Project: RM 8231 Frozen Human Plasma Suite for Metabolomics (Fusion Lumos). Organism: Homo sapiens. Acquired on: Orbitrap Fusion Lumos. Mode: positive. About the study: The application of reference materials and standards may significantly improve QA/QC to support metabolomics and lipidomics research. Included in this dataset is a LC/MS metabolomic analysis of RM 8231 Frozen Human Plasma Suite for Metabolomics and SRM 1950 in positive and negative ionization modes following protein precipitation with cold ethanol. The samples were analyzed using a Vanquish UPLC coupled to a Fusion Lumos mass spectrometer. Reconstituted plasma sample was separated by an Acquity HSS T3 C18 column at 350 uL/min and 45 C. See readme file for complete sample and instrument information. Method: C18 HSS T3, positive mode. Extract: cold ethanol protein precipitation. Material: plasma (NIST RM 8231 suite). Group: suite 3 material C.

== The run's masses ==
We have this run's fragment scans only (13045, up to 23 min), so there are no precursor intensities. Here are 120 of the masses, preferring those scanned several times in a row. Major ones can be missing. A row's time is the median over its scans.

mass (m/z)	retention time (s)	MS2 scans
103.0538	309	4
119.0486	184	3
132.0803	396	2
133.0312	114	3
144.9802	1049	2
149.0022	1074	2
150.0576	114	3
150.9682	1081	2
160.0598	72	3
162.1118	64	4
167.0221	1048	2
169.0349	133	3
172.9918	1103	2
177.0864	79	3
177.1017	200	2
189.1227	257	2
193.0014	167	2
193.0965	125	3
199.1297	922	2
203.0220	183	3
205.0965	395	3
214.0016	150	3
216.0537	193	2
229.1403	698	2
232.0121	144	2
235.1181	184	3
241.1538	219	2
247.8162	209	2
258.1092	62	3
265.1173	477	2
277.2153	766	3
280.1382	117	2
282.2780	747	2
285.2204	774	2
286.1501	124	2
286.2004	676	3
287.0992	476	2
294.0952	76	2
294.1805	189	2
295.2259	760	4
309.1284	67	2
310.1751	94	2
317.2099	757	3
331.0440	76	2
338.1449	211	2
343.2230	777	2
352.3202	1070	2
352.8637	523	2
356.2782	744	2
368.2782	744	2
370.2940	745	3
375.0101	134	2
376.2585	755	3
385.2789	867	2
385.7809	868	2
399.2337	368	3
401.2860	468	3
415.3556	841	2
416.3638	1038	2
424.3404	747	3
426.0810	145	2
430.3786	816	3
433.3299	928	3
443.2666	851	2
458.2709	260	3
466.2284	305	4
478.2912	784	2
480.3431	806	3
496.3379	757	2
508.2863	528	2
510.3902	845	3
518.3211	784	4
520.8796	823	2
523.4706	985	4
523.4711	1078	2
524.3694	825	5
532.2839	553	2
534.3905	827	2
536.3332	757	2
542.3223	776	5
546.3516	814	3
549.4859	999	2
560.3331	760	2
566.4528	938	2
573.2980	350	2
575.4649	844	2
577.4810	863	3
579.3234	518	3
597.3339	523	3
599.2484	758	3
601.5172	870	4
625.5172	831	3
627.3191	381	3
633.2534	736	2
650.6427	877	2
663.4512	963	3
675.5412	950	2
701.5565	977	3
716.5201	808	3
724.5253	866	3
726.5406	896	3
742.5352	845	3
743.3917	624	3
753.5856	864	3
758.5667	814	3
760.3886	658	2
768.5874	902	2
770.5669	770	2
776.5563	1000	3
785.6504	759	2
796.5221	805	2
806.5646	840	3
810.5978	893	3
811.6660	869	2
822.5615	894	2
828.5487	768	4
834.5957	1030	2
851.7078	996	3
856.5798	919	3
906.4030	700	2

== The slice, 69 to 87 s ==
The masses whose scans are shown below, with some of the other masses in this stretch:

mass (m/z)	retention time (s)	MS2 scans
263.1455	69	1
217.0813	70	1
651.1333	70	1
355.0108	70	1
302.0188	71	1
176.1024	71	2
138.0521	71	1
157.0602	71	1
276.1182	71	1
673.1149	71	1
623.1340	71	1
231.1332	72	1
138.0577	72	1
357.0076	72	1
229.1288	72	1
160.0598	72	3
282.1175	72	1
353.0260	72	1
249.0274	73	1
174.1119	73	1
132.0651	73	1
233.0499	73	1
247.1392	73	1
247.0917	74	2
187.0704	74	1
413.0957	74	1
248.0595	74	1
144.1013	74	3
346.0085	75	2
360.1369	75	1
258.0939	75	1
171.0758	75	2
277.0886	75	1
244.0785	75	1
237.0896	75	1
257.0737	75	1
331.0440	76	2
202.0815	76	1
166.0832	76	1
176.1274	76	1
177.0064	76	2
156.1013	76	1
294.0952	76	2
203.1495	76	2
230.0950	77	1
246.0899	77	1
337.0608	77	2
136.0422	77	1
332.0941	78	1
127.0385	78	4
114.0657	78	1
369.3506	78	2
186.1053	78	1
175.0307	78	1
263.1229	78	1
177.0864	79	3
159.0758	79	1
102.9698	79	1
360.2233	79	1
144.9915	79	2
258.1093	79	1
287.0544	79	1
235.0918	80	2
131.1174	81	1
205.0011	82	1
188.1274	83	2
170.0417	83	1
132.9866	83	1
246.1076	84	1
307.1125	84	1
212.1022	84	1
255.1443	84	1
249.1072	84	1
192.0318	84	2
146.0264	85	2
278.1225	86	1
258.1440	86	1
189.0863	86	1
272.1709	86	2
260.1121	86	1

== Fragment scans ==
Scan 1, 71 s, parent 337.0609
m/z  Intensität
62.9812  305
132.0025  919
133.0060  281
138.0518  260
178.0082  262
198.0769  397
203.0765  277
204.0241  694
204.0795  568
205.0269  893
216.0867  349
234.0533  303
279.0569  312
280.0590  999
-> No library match. No confident formula.

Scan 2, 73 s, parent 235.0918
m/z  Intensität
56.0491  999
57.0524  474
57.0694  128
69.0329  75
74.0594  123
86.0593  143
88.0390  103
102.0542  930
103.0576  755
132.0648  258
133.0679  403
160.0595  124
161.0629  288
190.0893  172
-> [M+H]+ of C8H14N2O6; best candidate, uncertain: Ethylenediaminetriacetic acid, O=C(O)CNCCN(CC(=O)O)CC(=O)O. Confidence 0.69.
Peak assignments: 56.0491 = C3H6N+; 57.0694 = C4H9+; 69.0329 = C4H5O+; 74.0594 = C3H8NO+; 86.0593 = C4H8NO+; 88.0390 = C3H6NO2+; 102.0542 = C4H8NO2+; 132.0648 = C5H10NO3+; 160.0595 = C6H10NO4+
Ranked candidates for C8H14N2O6 [M+H]+: Ethylenediaminetriacetic acid, O=C(O)CNCCN(CC(=O)O)CC(=O)O: 0.69; not listed: 0.31

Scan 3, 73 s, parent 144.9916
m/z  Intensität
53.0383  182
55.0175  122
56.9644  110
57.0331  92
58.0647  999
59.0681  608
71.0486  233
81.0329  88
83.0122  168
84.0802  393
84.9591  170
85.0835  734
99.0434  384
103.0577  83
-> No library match. No confident formula. By mass alone: 83.0122 C4H3O2+.

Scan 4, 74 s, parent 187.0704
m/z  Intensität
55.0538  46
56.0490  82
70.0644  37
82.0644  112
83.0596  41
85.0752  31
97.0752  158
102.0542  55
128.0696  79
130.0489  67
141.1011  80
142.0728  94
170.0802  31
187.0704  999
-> The ion is C7H11N2O4+. A better scan would help confirm this. Confidence 0.93.
Peak assignments: 55.0538 = C4H7+; 56.0490 = C3H6N+; 70.0644 = C4H8N+; 82.0644 = C5H8N+; 83.0596 = C4H7N2+; 85.0752 = C4H9N2+; 97.0752 = C5H9N2+; 102.0542 = C4H8NO2+; 128.0696 = C6H10NO2+; 130.0489 = C5H8NO3+; 187.0704 = C7H11N2O4+ (precursor)

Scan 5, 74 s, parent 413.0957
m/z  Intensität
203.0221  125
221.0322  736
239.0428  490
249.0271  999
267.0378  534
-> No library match. Tentative formulas, best first: C16H23NaO9P+, score 0.77. Top candidate: [M+Na]+ of C16H23O9P. Under C16H23NaO9P+: peaks explained: 267.0378 C10H13NaO5P+, 249.0271 C10H11NaO4P+, 239.0428 C9H13NaO4P+, 221.0322 C9H11NaO3P+. Mass differences fit C6H10O4 to 267.0378.

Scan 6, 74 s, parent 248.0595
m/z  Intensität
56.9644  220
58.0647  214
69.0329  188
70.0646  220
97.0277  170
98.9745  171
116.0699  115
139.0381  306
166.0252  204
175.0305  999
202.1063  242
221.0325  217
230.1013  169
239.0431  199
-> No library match. No confident formula. By mass alone: 139.0381 C7H7O3+, 116.0699 C5H10NO2+, 97.0277 C5H5O2+, 70.0646 C4H8N+, 69.0329 C4H5O+, 58.0647 C3H8N+.

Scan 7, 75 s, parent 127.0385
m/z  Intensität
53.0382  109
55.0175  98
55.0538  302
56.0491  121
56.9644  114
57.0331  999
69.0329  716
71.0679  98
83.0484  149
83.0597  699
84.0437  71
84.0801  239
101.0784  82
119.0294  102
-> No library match. No confident formula. Mass differences fit CO2 to 83.0484, C2H2O3 to 53.0382. By mass alone: 83.0484 C5H7O+, 69.0329 C4H5O+, 57.0331 C3H5O+, 55.0538 C4H7+, 55.0175 C3H3O+, 53.0382 C4H5+.

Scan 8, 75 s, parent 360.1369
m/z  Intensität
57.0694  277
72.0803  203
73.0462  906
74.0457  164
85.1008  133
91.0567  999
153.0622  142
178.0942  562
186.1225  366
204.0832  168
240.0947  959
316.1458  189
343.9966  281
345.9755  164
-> C12H23N3NaO8+; most likely C12H23N3O8 as [M+Na]+. No structure assigned. Confidence 0.93. Class: Carboxylic acids and derivatives. This ion alone may not settle the call.
Peak assignments: 57.0694 = C4H9+; 72.0803 = C4H10N+; 85.1008 = C6H13+; 153.0622 = C5H10N2NaO2+; 178.0942 = C7H13N3NaO+; 186.1225 = C8H16N3O2+; 204.0832 = C6H15NNaO5+; 240.0947 = C8H15N3NaO4+; 316.1458 = C11H23N3NaO6+

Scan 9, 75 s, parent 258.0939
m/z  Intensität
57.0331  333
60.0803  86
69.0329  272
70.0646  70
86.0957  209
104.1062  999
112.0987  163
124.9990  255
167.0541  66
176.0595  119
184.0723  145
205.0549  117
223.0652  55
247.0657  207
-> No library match. Tentative formulas, best first: C15H16NOS+, score 0.59; C9H17NNaO6+, score 0.17. Top candidate: [M+H]+ of C15H15NOS. Under C15H16NOS+: assigned product ions: 70.0646 C4H8N+, 69.0329 C4H5O+, 60.0803 C3H10N+, 57.0331 C3H5O+.

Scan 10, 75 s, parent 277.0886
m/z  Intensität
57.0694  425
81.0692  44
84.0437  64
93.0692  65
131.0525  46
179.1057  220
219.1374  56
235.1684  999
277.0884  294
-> C9H18NaO8+; most likely C9H18O8 as [M+Na]+. No structure assigned. Some main peaks are unassigned, so the spectrum may be mixed.

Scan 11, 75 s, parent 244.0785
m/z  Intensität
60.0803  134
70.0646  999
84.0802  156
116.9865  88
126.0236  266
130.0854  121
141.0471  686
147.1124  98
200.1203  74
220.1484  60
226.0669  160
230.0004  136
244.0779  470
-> Ion formula probably C8H15NNaO6+. This spectrum alone may not be enough to confirm it. Confidence 0.75.
Peak assignments: 60.0803 = C3H10N+; 70.0646 = C4H8N+; 84.0802 = C5H10N+; 130.0854 = C6H12NO2+; 226.0669 = C8H13NNaO5+; 244.0779 = C8H15NNaO6+ (precursor)
Ranked candidates for C8H15NO6 [M+Na]+: N-acetylglucosamine, CC(=O)NC1C(O)OC(CO)C(O)C1O: 0.23; N-Acetyl-D-Mannosamine, CC(=O)NC(C=O)C(O)C(O)C(O)CO: 0.05; CN(C=O)C1C(O)OC(CO)C(O)C1O: 0.03; not listed: 0.69

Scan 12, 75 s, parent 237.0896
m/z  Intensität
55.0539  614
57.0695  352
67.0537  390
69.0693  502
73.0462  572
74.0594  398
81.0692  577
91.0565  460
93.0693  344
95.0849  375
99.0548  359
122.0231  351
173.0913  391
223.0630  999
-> Ion formula probably C8H17N2O4S+. This spectrum alone may not be enough to confirm it. Confidence 0.76.
Peak assignments: 55.0539 = C4H7+; 57.0695 = C4H9+; 67.0537 = C5H7+; 69.0693 = C5H9+; 74.0594 = C3H8NO+; 81.0692 = C6H9+; 91.0565 = C4H11S+; 93.0693 = C7H9+; 95.0849 = C7H11+; 99.0548 = C4H7N2O+; 122.0231 = C6H4NO2+; 173.0913 = C7H13N2O3+
Ranked candidates for C8H16N2O4S [M+H]+: 2-(2-aminopropanoylamino)-4-methylsulfinylbutanoic acid, CC(N)C(=O)NC(CCS(C)=O)C(=O)O: 0.13; CC(NC(=O)C(N)CCS(C)=O)C(=O)O (in silico): 0.03; not listed: 0.84

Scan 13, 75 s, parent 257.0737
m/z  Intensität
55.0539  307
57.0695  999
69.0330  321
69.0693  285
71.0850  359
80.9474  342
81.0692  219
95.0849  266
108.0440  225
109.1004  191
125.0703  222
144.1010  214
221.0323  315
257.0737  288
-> Elutes with scan 2, and together they fit one molecule, C8H14N2O6, as [M+H]+ there and [M+Na]+ here. [M+Na]+ of C8H14N2O6; best candidate, uncertain: Ethylenediaminetriacetic acid, O=C(O)CNCCN(CC(=O)O)CC(=O)O. Confidence 0.63. Class: Carboxylic acids and derivatives. This ion alone may not settle the call.
Peak assignments: 55.0539 = C4H7+; 57.0695 = C4H9+; 69.0330 = C4H5O+; 69.0693 = C5H9+; 71.0850 = C5H11+; 81.0692 = C6H9+; 95.0849 = C7H11+; 108.0440 = C6H6NO+; 125.0703 = C6H9N2O+; 144.1010 = C7H14NO2+; 257.0737 = C8H14N2NaO6+ (precursor)

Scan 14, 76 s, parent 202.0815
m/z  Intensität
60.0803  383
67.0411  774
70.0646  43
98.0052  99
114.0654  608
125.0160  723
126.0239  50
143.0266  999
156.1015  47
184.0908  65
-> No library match. No confident formula. By mass alone: 114.0654 C4H8N3O+, 60.0803 C3H10N+.

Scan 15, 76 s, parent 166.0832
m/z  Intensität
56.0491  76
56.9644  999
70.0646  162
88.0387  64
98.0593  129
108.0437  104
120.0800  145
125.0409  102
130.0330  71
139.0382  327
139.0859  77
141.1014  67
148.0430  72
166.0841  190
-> The ion is C7H13NNaO2+. This ion alone may not settle the call. Some main peaks are unassigned, so the spectrum may be mixed.

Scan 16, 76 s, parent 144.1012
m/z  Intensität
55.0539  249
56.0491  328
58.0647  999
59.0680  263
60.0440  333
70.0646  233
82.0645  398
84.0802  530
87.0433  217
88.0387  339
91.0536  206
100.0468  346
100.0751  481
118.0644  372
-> The ion is C7H14NO2+. A better scan would help confirm this. Confidence 0.93.
Peak assignments: 55.0539 = C4H7+; 56.0491 = C3H6N+; 58.0647 = C3H8N+; 60.0440 = C2H6NO+; 70.0646 = C4H8N+; 82.0645 = C5H8N+; 84.0802 = C5H10N+; 87.0433 = C4H7O2+; 88.0387 = C3H6NO2+; 91.0536 = C7H7+; 100.0751 = C5H10NO+

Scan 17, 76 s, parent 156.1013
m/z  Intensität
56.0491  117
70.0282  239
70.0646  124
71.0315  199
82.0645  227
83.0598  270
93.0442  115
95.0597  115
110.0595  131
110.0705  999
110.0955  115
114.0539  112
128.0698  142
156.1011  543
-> The ion is C8H14NO2+.

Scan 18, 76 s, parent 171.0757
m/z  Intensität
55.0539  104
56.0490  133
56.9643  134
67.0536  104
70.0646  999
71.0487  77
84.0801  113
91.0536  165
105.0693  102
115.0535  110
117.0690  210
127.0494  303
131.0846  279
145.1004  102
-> Ion formula probably C7H11N2O3+. Confidence 0.53.
Peak assignments: 55.0539 = C4H7+; 56.0490 = C3H6N+; 67.0536 = C5H7+; 70.0646 = C4H8N+; 71.0487 = C4H7O+; 84.0801 = C5H10N+; 127.0494 = C5H7N2O2+

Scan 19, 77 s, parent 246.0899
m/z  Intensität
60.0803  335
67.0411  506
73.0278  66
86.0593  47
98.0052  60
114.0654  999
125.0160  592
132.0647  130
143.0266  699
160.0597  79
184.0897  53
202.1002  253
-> C9H16N3O3S+; most likely C9H16N3O3S as [M]+. No structure assigned. Confidence 0.73.
Peak assignments: 60.0803 = C3H10N+; 73.0278 = C3H5O2+; 86.0593 = C4H8NO+; 98.0052 = C4H4NS+; 114.0654 = C4H8N3O+; 125.0160 = C5H5N2S+; 132.0647 = C5H10NO3+; 143.0266 = C5H7N2OS+; 184.0897 = C8H14N3S+; 202.1002 = C8H16N3OS+
Ranked candidates: C[N+](C)(C)C(C(=O)[O-])C(O)c1c[nH]c(=S)[nH]1 as [M]+: 0.18; C[N+](C)(C)C(Cc1cnc(SO)[nH]1)C(=O)O as [M]+: 0.06; not listed: 0.76

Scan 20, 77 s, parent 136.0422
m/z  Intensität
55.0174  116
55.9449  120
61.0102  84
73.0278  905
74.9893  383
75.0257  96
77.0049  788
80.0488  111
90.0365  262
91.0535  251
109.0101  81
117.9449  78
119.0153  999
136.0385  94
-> [M+H]+ of C4H9NO2S; best candidate, uncertain: Methylcysteine, CSCC(N)C(=O)O. Confidence 0.59. Class: Carboxylic acids and derivatives.
Peak assignments: 55.0174 = C3H3O+; 61.0102 = C2H5S+; 73.0278 = C3H5O2+; 74.9893 = C2H3OS+; 75.0257 = C3H7S+; 77.0049 = C2H5OS+; 90.0365 = C3H8NS+; 119.0153 = C4H7O2S+
Ranked candidates for C4H9NO2S [M+H]+: Methylcysteine, CSCC(N)C(=O)O: 0.59; not listed: 0.41

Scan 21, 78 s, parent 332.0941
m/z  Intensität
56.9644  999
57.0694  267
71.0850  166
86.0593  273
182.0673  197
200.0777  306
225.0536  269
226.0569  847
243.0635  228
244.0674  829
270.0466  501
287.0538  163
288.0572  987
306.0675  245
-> The ion is C11H19NNaO9+. A better scan would help confirm this. Some main peaks are unassigned, so the spectrum may be mixed.

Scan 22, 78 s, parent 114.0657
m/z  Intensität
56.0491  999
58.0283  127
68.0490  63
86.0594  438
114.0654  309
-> C4H8N3O+; most likely C4H7N3O as [M+H]+. No structure assigned. Confidence 0.86.
Peak assignments: 56.0491 = C3H6N+; 58.0283 = C2H4NO+; 114.0654 = C4H8N3O+ (precursor)

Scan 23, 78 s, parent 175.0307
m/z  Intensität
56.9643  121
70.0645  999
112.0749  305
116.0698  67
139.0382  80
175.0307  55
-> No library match. No confident formula.

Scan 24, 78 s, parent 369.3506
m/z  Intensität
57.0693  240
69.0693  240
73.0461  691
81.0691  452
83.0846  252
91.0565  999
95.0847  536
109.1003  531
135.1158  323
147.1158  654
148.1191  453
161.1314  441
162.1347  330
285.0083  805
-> The ion is C27H45+. A better scan would help confirm this. Confidence 0.98.
Peak assignments: 57.0693 = C4H9+; 69.0693 = C5H9+; 81.0691 = C6H9+; 83.0846 = C6H11+; 95.0847 = C7H11+; 109.1003 = C8H13+; 135.1158 = C10H15+; 147.1158 = C11H15+; 161.1314 = C12H17+
Ranked candidates: Cholestan-3-One, CC(C)CCCC(C)C1CCC2C3CCC4CC(=O)CCC4(C)C3CCC12C as [M+H-H2O]+: 0.16; 5-beta-cholestan-3-beta,6-beta-diol, CC(C)CCCC(C)C1CCC2C3CC(O)C4CC(O)CCC4(C)C3CCC12C as [M+H-2H2O]+: 0.06; 5beta-cholestane-3alpha,7alpha-diol, CC(C)CCCC(C)C1CCC2C3C(O)CC4CC(O)CCC4(C)C3CCC12C as [M+H-2H2O]+: 0.06; 5alpha-Hydroxycholesterol, CC(C)CCCC(C)C1CCC2C3CCC4(O)CC(O)CCC4(C)C3CCC12C as [M+H-2H2O]+: 0.05; CC(C)CCCC(C)C1CCC2C3CCC4CC(O)CC(O)C4(C)C3CCC12C as [M+H-2H2O]+: 0.05; not listed: 0.62

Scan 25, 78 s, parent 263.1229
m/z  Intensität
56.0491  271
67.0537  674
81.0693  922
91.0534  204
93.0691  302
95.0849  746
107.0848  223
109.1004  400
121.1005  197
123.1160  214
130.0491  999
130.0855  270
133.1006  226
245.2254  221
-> Ion formula probably C10H19N2O6+. This spectrum alone may not be enough to confirm it. Confidence 0.75.
Peak assignments: 56.0491 = C3H6N+; 67.0537 = C5H7+; 81.0693 = C6H9+; 91.0534 = C7H7+; 93.0691 = C7H9+; 95.0849 = C7H11+; 107.0848 = C8H11+; 109.1004 = C8H13+; 121.1005 = C9H13+; 123.1160 = C9H15+; 130.0491 = C5H8NO3+; 130.0855 = C6H12NO2+
Ranked candidates for C10H18N2O6 [M+H]+: COCCC(NC(=O)CCC(N)C(=O)O)C(=O)O (in silico): 0.15; not listed: 0.85

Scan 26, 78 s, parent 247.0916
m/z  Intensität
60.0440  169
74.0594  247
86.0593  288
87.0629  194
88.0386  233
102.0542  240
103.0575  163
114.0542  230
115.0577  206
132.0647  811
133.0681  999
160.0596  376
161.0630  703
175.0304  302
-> Ion formula probably C9H15N2O6+. Confidence 0.71. Class: Carboxylic acids and derivatives.
Peak assignments: 60.0440 = C2H6NO+; 74.0594 = C3H8NO+; 86.0593 = C4H8NO+; 88.0386 = C3H6NO2+; 102.0542 = C4H8NO2+; 114.0542 = C5H8NO2+; 132.0647 = C5H10NO3+; 160.0596 = C6H10NO4+
Ranked candidates for C9H16N2O7 [M+H-H2O]+: O=C(O)CN(CO)CCN(CC(=O)O)CC(=O)O: 0.24; not listed: 0.76

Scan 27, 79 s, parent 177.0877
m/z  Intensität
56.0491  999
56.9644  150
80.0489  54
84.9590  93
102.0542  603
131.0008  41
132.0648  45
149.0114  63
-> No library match. No confident formula. By mass alone: 102.0542 C4H8NO2+, 56.0491 C3H6N+.

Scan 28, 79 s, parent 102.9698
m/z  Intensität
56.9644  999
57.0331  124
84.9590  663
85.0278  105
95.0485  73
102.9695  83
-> Likely calcium adduct ion: CaCH3O3+. Confidence 0.91.

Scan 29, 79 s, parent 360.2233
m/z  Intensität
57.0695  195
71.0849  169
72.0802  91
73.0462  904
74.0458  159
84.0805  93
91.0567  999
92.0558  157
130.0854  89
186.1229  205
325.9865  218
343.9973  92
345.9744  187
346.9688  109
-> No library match. No confident formula. By mass alone: 130.0854 C6H12NO2+, 84.0805 C5H10N+, 72.0802 C4H10N+, 71.0849 C5H11+, 57.0695 C4H9+.

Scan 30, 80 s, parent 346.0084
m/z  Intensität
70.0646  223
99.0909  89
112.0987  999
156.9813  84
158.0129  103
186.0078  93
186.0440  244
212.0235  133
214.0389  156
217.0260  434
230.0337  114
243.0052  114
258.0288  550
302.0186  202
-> Likely metal adduct ion. Confidence 0.73.

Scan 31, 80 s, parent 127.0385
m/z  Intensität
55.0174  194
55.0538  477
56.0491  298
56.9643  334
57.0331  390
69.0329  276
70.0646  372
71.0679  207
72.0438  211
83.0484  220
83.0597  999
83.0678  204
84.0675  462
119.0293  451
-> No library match. No confident formula. Mass differences fit CO2 to 83.0484. By mass alone: 83.0484 C5H7O+, 69.0329 C4H5O+, 57.0331 C3H5O+, 55.0538 C4H7+, 55.0174 C3H3O+.

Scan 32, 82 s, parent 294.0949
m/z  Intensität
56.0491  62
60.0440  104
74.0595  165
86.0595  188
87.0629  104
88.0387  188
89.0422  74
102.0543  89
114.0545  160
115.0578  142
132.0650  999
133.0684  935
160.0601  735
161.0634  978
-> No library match. No confident formula. By mass alone: 132.0650 C5H10NO3+, 114.0545 C5H8NO2+, 102.0543 C4H8NO2+, 88.0387 C3H6NO2+, 86.0595 C4H8NO+, 74.0595 C3H8NO+, 60.0440 C2H6NO+, 56.0491 C3H6N+.

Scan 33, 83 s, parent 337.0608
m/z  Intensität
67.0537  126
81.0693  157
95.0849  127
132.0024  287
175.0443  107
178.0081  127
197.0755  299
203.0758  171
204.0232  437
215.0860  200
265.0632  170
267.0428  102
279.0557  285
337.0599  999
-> [M+Na]+ of C16H14N2O3S; best candidate, uncertain: Valdecoxib, Cc1onc(-c2ccccc2)c1-c1ccc(S(N)(=O)=O)cc1. Confidence 0.56.
Peak assignments: 67.0537 = C5H7+; 81.0693 = C6H9+; 175.0443 = C10H9NS+•; 178.0081 = C9H6O2S+•; 203.0758 = C12H13NS+•; 204.0232 = C11H8O2S+•; 267.0428 = C14H12NaO2S+; 337.0599 = C16H14N2NaO3S+ (precursor)
Ranked candidates for C16H14N2O3S [M+Na]+: Valdecoxib, Cc1onc(-c2ccccc2)c1-c1ccc(S(N)(=O)=O)cc1: 0.56; not listed: 0.44

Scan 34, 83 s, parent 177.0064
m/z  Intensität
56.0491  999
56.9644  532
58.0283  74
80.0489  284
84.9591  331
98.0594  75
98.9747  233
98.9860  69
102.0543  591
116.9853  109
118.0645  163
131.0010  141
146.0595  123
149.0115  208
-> Likely calcium adduct ion: CaC4H9O5+. Confidence 0.77.

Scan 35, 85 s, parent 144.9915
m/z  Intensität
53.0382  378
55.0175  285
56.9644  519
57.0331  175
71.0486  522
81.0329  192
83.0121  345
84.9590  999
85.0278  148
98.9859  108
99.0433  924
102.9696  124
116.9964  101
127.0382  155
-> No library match. No confident formula. Mass differences fit CO to 116.9964, CH2O2 to 98.9859. By mass alone: 83.0121 C4H3O2+.

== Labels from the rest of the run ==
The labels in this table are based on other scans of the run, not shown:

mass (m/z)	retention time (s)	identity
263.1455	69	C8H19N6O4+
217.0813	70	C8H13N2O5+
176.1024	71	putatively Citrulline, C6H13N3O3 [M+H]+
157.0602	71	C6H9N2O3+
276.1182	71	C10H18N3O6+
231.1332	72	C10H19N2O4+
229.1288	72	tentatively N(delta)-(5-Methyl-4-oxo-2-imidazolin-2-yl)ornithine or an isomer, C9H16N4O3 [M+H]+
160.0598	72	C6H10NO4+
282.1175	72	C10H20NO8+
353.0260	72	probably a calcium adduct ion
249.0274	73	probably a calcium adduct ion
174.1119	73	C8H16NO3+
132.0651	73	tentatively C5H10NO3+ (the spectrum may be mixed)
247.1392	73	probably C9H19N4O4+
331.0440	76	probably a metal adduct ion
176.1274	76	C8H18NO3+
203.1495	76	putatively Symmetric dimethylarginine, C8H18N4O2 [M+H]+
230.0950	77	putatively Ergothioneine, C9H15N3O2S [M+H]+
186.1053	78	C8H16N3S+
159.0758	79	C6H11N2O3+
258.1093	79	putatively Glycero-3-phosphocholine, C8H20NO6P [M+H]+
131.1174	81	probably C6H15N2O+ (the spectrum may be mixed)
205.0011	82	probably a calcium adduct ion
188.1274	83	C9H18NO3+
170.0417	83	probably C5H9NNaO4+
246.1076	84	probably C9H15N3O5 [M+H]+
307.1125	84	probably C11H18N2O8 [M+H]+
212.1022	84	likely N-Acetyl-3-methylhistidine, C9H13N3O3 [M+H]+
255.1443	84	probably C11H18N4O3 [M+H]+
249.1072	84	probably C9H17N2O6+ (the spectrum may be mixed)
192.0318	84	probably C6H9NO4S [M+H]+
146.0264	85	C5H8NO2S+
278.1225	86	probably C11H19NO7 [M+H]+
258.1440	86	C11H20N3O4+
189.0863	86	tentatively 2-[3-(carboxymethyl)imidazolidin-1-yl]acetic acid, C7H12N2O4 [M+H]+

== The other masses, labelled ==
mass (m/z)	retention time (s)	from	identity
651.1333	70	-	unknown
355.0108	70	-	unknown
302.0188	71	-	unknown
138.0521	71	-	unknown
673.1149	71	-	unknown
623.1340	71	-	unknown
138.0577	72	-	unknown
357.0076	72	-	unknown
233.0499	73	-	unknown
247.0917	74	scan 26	tentatively C9H15N2O6+
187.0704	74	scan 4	probably C7H11N2O4+
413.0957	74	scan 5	unknown
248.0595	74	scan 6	unknown
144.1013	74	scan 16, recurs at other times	probably C7H14NO2+ (perhaps background, or a peak's tail)
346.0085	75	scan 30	probably a metal adduct ion
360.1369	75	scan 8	probably C12H23N3O8 [M+Na]+
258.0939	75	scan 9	unknown
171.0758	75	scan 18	tentatively C7H11N2O3+
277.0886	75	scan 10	probably C9H18O8 [M+Na]+ (the spectrum may be mixed)
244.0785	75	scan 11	tentatively C8H15NNaO6+
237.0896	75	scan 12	tentatively C8H17N2O4S+
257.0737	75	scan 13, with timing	probably [M+Na]+ of the molecule that gives 235.0918 (tentatively Ethylenediaminetriacetic acid)
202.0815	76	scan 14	unknown
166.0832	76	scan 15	probably C7H13NNaO2+ (the spectrum may be mixed)
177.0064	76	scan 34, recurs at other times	probably a calcium adduct ion (perhaps background, or a peak's tail)
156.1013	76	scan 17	probably C8H14NO2+
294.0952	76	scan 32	unknown
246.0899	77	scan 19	probably C9H16N3O3S [M]+
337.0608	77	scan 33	tentatively Valdecoxib, C16H14N2O3S [M+Na]+
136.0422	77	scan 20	tentatively Methylcysteine, C4H9NO2S [M+H]+
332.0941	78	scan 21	probably C11H19NNaO9+ (the spectrum may be mixed)
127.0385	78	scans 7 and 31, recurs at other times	unknown (perhaps background, or a peak's tail)
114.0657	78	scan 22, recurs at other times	probably C4H7N3O [M+H]+ (perhaps background, or a peak's tail)
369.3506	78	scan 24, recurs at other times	probably C27H45+ (perhaps background, or a peak's tail)
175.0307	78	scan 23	unknown
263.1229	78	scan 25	tentatively C10H19N2O6+
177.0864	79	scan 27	unknown
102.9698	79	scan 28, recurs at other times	probably a calcium adduct ion (perhaps background, or a peak's tail)
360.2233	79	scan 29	unknown
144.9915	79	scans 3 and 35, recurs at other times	unknown (perhaps background, or a peak's tail)
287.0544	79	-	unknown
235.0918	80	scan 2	tentatively Ethylenediaminetriacetic acid, C8H14N2O6 [M+H]+
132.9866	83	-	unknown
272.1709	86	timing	probably [M+NH4]+ of the molecule that gives 255.1443 (C11H18N4O3)
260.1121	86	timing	probably [M+H-H2O]+ of the molecule that gives 278.1225 (C11H19NO7)

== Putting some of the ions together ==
- At 80 s, 2 masses probably come from one molecule, tentatively Ethylenediaminetriacetic acid (C8H14N2O6): 235.0918 [M+H]+ and 257.0737 [M+Na]+.
- At 84 s, 2 masses probably come from one molecule, C11H18N4O3: 255.1443 [M+H]+ and 272.1709 [M+NH4]+.
- At 86 s, 2 masses probably come from one molecule, C11H19NO7: 278.1225 [M+H]+ and 260.1121 [M+H-H2O]+.